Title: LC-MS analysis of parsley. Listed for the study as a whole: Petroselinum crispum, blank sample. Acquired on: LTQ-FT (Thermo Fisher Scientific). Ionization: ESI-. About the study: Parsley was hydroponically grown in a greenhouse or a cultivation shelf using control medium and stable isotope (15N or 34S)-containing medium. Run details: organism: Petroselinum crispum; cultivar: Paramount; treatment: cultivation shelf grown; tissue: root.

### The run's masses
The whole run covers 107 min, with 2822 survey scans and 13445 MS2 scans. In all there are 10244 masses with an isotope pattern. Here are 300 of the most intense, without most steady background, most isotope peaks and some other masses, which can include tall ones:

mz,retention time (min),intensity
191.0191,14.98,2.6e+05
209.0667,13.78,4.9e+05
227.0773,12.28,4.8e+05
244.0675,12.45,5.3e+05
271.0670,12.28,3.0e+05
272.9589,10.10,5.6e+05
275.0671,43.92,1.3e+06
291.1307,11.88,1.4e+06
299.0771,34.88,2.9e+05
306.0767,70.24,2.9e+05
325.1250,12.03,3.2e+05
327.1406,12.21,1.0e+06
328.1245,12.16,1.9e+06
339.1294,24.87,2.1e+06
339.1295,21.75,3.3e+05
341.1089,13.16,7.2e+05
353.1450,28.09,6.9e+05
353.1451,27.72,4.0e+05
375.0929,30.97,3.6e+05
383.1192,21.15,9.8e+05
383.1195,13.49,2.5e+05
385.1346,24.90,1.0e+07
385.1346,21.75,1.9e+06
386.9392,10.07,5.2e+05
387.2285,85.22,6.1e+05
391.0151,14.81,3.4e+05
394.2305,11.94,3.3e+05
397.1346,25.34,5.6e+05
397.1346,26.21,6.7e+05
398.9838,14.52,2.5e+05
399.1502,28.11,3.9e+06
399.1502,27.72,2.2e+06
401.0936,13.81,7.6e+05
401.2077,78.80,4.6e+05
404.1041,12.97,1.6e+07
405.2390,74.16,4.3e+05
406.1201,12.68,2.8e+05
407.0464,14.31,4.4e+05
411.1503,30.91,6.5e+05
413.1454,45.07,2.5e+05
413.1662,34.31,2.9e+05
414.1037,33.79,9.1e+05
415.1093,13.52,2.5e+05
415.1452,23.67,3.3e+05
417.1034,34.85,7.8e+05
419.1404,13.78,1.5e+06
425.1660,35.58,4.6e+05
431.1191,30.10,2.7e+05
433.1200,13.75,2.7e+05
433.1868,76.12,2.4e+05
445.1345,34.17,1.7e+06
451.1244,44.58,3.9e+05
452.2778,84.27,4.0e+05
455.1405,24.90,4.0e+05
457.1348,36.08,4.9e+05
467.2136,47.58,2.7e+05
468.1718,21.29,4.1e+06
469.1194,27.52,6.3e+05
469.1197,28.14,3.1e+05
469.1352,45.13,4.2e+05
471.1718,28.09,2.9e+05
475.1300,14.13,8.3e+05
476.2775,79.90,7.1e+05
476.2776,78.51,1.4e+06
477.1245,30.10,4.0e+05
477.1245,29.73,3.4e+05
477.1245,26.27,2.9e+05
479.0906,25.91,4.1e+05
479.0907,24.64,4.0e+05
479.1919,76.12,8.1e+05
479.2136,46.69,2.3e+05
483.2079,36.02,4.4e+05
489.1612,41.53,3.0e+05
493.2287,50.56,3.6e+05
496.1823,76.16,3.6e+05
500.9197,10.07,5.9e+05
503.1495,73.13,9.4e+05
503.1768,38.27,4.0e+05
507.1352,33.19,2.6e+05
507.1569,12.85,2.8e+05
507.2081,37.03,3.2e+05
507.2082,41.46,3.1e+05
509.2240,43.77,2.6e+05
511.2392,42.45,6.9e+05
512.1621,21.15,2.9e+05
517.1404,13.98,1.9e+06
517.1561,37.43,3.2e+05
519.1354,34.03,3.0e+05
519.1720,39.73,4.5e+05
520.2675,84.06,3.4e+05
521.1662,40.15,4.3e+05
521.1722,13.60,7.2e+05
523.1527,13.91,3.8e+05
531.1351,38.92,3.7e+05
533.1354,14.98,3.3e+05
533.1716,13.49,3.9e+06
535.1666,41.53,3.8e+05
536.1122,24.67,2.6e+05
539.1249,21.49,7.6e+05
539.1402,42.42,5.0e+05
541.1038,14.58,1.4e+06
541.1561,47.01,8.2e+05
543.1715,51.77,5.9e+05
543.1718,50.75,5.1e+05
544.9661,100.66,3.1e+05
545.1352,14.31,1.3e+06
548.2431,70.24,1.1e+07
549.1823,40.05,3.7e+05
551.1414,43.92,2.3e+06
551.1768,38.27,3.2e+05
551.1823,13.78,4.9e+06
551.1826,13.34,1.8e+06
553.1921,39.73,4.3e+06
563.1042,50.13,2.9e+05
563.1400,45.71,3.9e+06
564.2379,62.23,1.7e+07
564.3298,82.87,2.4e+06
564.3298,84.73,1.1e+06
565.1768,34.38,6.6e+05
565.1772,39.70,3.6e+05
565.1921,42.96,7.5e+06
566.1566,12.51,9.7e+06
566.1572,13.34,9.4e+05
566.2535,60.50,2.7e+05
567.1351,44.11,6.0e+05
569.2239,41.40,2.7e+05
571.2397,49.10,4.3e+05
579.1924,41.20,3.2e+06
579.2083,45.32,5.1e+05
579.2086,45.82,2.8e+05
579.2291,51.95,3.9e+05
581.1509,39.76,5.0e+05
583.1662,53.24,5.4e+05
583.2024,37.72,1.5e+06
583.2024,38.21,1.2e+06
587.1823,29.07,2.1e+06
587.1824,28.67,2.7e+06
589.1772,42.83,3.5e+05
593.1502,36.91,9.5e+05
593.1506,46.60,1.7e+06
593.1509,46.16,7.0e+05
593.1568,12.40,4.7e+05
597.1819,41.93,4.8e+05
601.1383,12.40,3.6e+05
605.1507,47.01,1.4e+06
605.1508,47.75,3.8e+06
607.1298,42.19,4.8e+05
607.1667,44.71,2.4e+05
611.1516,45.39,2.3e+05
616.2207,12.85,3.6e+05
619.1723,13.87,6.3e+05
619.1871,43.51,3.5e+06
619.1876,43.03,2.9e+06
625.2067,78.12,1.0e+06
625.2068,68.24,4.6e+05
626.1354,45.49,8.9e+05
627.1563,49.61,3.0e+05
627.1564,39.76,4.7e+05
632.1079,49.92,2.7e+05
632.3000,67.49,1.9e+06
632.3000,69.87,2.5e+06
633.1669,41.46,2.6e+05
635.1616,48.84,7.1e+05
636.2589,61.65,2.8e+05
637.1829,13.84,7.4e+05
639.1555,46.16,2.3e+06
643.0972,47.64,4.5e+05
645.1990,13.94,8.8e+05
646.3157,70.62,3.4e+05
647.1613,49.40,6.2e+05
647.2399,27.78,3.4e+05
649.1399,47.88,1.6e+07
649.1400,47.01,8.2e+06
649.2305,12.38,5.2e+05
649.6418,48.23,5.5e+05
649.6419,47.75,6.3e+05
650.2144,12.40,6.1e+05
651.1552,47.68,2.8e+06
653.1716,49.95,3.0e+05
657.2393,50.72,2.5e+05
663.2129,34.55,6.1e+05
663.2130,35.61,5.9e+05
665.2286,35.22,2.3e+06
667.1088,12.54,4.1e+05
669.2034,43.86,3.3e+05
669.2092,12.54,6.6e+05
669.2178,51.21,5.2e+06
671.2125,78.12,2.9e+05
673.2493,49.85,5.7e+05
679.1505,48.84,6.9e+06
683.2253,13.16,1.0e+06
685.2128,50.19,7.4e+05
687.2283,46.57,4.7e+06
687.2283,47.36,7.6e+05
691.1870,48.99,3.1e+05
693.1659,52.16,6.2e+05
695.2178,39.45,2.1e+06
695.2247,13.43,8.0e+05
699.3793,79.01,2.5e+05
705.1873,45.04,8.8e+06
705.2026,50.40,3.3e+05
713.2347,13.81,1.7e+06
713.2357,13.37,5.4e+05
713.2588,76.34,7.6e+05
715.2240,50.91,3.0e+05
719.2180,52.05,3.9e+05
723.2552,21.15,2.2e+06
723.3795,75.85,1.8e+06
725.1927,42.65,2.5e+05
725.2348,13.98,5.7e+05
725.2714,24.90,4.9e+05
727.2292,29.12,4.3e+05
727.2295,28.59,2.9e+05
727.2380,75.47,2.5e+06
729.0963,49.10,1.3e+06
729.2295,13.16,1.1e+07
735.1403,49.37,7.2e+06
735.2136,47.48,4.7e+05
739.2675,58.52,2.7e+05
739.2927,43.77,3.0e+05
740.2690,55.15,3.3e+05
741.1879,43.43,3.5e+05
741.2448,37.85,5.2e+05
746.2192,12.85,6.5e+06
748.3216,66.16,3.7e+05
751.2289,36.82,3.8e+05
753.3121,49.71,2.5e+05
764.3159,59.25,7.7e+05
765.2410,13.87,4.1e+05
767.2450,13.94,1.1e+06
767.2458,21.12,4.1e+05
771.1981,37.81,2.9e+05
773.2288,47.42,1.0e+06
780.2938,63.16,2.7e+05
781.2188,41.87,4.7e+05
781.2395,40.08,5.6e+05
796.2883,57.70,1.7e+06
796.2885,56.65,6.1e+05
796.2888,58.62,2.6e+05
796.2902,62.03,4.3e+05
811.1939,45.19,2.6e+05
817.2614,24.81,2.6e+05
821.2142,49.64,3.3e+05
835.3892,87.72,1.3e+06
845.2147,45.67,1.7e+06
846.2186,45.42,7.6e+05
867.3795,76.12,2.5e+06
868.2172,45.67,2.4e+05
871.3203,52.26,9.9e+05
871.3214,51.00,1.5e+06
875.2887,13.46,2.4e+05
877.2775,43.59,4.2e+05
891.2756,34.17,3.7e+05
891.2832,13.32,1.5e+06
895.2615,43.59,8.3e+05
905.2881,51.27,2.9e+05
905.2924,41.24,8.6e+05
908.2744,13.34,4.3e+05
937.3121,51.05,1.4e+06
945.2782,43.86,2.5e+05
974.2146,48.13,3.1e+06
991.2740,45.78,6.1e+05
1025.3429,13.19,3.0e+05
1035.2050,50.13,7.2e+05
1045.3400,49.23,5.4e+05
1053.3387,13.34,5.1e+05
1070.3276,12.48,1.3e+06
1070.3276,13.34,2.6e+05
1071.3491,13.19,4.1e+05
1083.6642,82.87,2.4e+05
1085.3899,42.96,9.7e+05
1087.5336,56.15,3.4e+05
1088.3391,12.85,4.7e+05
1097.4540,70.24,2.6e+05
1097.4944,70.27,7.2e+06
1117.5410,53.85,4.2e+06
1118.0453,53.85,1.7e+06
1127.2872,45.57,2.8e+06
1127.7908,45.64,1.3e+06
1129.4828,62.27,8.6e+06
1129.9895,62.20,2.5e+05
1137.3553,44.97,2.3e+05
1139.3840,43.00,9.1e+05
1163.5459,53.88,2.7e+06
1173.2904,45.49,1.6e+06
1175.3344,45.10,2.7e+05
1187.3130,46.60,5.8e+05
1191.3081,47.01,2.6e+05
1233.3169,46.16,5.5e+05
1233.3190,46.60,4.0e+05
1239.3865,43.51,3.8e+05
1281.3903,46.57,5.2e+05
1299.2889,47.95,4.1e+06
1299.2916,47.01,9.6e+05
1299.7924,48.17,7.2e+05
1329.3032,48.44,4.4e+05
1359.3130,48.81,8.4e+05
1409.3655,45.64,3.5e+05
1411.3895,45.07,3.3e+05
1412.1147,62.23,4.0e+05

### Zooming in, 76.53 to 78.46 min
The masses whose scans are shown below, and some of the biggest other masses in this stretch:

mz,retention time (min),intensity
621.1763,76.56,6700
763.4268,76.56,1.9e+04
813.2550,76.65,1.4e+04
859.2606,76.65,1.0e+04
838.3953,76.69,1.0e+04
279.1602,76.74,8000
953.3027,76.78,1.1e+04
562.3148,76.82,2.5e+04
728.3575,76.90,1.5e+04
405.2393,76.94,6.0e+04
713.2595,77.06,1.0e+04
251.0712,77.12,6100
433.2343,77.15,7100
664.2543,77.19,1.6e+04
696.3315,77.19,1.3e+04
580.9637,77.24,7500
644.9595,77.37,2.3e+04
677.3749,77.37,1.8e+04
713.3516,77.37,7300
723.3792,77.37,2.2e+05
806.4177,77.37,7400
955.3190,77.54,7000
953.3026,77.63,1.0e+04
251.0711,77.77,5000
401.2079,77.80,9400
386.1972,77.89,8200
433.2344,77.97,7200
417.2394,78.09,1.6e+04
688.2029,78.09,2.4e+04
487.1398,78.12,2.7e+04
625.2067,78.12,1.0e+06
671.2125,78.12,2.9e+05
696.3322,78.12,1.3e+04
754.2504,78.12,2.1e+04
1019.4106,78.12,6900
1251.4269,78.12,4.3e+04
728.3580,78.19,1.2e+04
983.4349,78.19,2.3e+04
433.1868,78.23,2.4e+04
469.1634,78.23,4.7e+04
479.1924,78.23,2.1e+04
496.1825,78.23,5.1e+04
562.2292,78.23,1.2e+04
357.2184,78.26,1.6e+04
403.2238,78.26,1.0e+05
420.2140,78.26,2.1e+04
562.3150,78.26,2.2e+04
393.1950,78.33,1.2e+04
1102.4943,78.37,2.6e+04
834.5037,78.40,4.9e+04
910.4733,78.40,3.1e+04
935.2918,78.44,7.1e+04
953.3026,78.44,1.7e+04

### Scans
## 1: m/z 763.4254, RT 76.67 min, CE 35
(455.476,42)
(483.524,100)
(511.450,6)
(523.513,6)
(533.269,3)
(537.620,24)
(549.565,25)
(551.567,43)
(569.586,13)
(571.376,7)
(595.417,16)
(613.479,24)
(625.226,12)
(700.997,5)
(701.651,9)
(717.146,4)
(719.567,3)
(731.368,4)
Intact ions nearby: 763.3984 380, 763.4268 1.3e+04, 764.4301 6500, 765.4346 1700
Ion formula probably C41H63O13-. A better scan would help confirm this. Much of the strong signal is not assigned to this ion.

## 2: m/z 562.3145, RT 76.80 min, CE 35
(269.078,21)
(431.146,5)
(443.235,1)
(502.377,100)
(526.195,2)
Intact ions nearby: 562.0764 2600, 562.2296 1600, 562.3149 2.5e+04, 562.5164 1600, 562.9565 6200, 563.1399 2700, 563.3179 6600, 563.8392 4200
Ion formula probably C27H49NO9P-. Another ion of the same compound would help confirm this. Much of the strong signal is not assigned to this ion.

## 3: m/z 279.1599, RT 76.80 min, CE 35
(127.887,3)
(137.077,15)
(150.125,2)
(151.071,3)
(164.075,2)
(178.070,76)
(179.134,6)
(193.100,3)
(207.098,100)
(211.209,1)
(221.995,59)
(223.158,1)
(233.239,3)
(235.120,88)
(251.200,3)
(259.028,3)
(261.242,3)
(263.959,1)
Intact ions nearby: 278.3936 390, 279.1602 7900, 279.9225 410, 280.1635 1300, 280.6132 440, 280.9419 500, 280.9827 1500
Ion formula probably C16H23O4-. Much of the strong signal is not assigned to this ion.

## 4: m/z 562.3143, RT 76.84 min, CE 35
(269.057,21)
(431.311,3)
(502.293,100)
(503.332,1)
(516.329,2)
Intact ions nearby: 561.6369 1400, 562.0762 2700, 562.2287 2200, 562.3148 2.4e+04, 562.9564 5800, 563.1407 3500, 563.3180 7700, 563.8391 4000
A weak lead: LPC 18:3 or its isomer PC O-18:3, C26H48NO7P, [M+HCOO]-. (p = 0.59).
Annotated peaks:
m/z 502.293 C25H45NO7P- loss of C2H4O2
m/z 269.057 C12H14O5P-

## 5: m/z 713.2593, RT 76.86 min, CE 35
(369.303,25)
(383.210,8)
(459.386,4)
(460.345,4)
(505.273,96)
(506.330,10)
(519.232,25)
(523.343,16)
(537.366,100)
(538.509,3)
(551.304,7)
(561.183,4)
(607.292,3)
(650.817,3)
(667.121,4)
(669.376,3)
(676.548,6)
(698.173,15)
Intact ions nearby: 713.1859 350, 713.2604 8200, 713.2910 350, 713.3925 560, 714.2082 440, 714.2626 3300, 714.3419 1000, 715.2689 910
The ion is C40H41O12-. A better scan would help confirm this.

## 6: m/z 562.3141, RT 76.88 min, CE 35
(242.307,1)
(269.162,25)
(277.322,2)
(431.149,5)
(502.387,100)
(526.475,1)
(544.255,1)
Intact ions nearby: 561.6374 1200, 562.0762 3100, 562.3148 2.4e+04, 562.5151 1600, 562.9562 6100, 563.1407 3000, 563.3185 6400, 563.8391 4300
Ion formula probably C27H49NO9P-. Another ion of the same compound would help confirm this. Much of the strong signal is not assigned to this ion.

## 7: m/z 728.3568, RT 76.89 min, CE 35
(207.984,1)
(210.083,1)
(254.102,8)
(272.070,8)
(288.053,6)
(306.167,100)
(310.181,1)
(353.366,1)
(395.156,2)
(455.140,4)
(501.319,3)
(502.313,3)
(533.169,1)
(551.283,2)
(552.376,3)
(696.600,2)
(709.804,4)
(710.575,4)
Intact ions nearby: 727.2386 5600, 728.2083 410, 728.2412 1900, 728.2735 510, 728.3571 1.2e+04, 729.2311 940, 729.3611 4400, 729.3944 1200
No confident match or formula.

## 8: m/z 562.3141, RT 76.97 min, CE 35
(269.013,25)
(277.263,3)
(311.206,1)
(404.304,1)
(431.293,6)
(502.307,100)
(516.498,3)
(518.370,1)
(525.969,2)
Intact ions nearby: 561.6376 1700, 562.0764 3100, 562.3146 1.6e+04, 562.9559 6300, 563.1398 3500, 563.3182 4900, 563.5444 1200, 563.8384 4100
Ranked ion formulas (unconfirmed): C27H49NO9P-, score 0.87. The first would be C27H50NO9P as [M-H]-.

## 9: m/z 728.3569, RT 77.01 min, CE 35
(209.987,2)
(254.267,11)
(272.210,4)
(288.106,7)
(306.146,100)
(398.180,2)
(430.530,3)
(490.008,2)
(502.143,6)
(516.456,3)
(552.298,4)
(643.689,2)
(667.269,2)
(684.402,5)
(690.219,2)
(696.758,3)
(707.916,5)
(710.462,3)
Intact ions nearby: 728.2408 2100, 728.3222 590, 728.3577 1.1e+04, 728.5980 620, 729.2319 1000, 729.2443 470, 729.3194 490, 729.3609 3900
Not annotated.

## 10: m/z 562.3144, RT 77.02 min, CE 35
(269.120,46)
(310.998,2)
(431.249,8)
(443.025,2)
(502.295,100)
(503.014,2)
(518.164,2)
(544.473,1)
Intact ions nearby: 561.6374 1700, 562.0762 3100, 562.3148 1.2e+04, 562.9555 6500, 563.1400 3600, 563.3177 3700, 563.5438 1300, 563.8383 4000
Ion formula probably C27H49NO9P-. (p = 0.66) The spectrum may be mixed.
Annotated peaks:
m/z 502.295 C25H45NO7P- loss of C2H4O2
m/z 269.120 C20H15N-•

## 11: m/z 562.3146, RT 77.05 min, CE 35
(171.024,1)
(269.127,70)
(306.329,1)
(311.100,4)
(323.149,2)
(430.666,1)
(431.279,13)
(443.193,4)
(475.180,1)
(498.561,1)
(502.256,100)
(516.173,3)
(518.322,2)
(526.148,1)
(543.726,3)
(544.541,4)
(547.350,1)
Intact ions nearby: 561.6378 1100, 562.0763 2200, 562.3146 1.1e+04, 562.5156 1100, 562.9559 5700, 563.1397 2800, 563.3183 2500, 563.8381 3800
Ranked ion formulas (unconfirmed): C27H49NO9P-, score 0.89. The first would be C27H50NO9P as [M-H]-. The spectrum may be mixed.

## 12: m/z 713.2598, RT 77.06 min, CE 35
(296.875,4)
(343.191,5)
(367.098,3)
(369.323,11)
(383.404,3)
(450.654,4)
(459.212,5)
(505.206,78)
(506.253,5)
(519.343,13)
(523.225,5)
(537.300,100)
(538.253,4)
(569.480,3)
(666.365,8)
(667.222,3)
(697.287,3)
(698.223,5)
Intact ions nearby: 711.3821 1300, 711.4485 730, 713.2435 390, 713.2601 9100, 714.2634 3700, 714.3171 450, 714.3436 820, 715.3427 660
The ion is C40H41O12-. A better scan would help confirm this.

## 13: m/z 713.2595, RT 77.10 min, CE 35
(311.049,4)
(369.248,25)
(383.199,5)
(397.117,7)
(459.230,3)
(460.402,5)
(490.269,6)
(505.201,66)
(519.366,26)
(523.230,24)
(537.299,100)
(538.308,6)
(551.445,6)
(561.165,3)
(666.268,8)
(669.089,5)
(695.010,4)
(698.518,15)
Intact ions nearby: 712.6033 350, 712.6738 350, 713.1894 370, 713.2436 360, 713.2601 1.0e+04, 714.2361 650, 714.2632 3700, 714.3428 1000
The ion is C40H41O12-. A better scan would help confirm this.

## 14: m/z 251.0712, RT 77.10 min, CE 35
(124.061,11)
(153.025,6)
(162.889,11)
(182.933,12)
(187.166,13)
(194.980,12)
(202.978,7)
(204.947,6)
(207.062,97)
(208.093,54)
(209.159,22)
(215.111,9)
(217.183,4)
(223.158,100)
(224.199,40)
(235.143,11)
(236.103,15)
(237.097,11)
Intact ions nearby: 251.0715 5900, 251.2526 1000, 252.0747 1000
Ion formula probably C16H11O3-. A better scan would help confirm this.

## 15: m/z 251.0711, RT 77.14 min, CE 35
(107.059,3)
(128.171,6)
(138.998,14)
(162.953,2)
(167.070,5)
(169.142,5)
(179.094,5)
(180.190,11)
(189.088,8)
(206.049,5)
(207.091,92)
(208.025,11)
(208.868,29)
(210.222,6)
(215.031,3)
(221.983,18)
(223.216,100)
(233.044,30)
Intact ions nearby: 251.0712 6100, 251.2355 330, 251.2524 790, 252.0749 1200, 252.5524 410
Ion formula probably C16H11O3-. A better scan would help confirm this.

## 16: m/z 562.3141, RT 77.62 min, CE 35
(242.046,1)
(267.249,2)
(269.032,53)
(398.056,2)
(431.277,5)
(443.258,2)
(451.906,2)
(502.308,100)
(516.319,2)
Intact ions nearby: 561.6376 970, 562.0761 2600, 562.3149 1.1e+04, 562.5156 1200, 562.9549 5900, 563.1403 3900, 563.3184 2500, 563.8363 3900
Ranked ion formulas (unconfirmed): C27H49NO9P-, score 0.87. The first would be C27H50NO9P as [M-H]-. The spectrum may be mixed.

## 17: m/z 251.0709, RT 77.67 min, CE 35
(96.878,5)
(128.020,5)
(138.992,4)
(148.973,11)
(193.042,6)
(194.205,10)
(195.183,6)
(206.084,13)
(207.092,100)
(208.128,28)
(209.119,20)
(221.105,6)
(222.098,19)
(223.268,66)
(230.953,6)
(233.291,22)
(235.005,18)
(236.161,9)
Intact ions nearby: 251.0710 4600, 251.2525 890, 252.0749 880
The ion is C16H11O3-. A better scan would help confirm this.

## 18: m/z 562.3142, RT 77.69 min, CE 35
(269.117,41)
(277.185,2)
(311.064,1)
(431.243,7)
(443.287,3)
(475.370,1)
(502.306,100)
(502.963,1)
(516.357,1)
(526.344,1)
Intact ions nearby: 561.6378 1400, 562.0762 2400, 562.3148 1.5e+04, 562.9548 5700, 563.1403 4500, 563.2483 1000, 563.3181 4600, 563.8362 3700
Ranked ion formulas (unconfirmed): C29H44N3O8-, score 0.10.

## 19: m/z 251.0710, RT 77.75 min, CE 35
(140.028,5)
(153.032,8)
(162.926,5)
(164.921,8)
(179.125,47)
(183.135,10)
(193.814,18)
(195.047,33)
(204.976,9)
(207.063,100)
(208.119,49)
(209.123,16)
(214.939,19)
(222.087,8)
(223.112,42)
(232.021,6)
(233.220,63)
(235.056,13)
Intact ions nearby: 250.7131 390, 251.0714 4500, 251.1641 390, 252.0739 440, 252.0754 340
The ion is C16H11O3-. A better scan would help confirm this.

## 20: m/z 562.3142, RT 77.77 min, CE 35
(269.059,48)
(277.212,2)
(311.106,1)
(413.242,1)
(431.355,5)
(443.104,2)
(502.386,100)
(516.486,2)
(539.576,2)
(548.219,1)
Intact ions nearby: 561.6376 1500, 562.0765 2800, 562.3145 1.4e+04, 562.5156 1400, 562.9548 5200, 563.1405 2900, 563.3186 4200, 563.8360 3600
Ion formula probably C27H49NO9P-. Much of the strong signal is not assigned to this ion.

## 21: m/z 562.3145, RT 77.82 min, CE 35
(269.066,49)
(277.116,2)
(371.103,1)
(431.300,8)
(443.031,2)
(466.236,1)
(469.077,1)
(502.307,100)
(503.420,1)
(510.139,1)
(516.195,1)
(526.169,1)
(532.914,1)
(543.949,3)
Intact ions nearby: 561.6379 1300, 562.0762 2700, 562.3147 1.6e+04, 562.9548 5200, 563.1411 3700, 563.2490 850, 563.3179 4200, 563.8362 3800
Formula only (level 4): C27H50NO9P, [M-H]-.
Annotated peaks:
m/z 502.307 C26H47O7P-•

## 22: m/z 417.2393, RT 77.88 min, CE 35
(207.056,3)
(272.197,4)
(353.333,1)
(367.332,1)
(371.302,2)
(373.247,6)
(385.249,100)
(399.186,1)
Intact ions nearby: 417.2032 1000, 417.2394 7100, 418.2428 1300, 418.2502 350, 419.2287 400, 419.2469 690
Ranked ion formulas (unconfirmed): C23H33N2O5-, score 0.49.

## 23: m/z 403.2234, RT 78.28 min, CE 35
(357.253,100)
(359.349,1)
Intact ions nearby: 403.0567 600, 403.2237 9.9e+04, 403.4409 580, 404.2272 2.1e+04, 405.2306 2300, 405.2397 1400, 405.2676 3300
Ion formula probably C22H31N2O5-. A better scan would help confirm this. Much of the strong signal is not assigned to this ion.

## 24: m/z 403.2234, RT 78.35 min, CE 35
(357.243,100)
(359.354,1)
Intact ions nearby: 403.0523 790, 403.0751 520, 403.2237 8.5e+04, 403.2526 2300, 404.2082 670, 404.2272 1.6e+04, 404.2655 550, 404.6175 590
Ion formula probably C22H31N2O5-. A better scan would help confirm this. Much of the strong signal is not assigned to this ion.

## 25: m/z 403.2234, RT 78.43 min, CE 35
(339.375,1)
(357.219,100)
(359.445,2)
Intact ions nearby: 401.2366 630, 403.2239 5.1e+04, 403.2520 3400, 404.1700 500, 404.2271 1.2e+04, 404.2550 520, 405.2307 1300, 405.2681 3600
The ion is C22H31N2O5-. (p = 0.93).
Annotated peaks:
m/z 357.219 C21H29N2O3- loss of CH2O2

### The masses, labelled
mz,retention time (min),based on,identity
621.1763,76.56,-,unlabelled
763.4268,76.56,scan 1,tentatively C41H63O13- (the spectrum may be mixed)
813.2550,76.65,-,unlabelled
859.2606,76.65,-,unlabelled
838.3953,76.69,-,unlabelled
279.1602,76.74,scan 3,tentatively C16H23O4- (the spectrum may be mixed)
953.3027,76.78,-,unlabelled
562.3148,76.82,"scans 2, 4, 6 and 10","tentatively LPC 18:3 or its isomer PC O-18:3, C26H48NO7P [M+HCOO]-"
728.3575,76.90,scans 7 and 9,unlabelled
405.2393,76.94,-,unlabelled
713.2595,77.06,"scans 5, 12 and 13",probably C40H41O12-
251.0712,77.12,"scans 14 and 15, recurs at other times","tentatively C16H11O3- (perhaps background, or a peak's tail)"
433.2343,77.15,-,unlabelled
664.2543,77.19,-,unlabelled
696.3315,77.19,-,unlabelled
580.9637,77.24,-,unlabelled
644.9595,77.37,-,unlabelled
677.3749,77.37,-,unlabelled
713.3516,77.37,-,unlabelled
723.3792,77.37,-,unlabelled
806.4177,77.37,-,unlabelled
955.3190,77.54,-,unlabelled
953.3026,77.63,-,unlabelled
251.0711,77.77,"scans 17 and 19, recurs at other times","probably C16H11O3- (perhaps background, or a peak's tail)"
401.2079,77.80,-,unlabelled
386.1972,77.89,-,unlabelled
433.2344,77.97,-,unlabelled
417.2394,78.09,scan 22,unlabelled
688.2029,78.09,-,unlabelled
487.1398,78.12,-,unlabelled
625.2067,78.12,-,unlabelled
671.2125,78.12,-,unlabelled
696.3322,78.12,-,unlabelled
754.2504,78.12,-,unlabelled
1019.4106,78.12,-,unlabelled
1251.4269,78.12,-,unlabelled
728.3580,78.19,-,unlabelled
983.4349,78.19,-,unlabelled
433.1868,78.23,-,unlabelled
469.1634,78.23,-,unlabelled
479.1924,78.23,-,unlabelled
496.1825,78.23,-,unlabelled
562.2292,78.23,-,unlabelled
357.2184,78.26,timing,probably [M-H]- of the molecule that gives 403.2238 (tentatively C21H30N2O3)
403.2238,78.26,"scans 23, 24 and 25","tentatively C22H31N2O5- (the spectrum may be mixed), which with 357.2184, 393.1950 and 420.2140 fits [M+HCOO]- of C21H30N2O3"
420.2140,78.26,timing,probably [M+NO3]- of the molecule that gives 403.2238 (tentatively C21H30N2O3)
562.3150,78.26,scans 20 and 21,probably C27H50NO9P [M-H]-
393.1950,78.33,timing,probably [M+Cl]- of the molecule that gives 403.2238 (tentatively C21H30N2O3)
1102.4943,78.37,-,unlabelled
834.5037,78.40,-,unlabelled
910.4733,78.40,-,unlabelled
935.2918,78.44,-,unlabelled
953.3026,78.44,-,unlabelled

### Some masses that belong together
- At 78.26 min, 4 masses probably come from one molecule, C21H30N2O3: 403.2238 [M+HCOO]-, 357.2184 [M-H]-, 393.1950 [M+Cl]- and 420.2140 [M+NO3]-.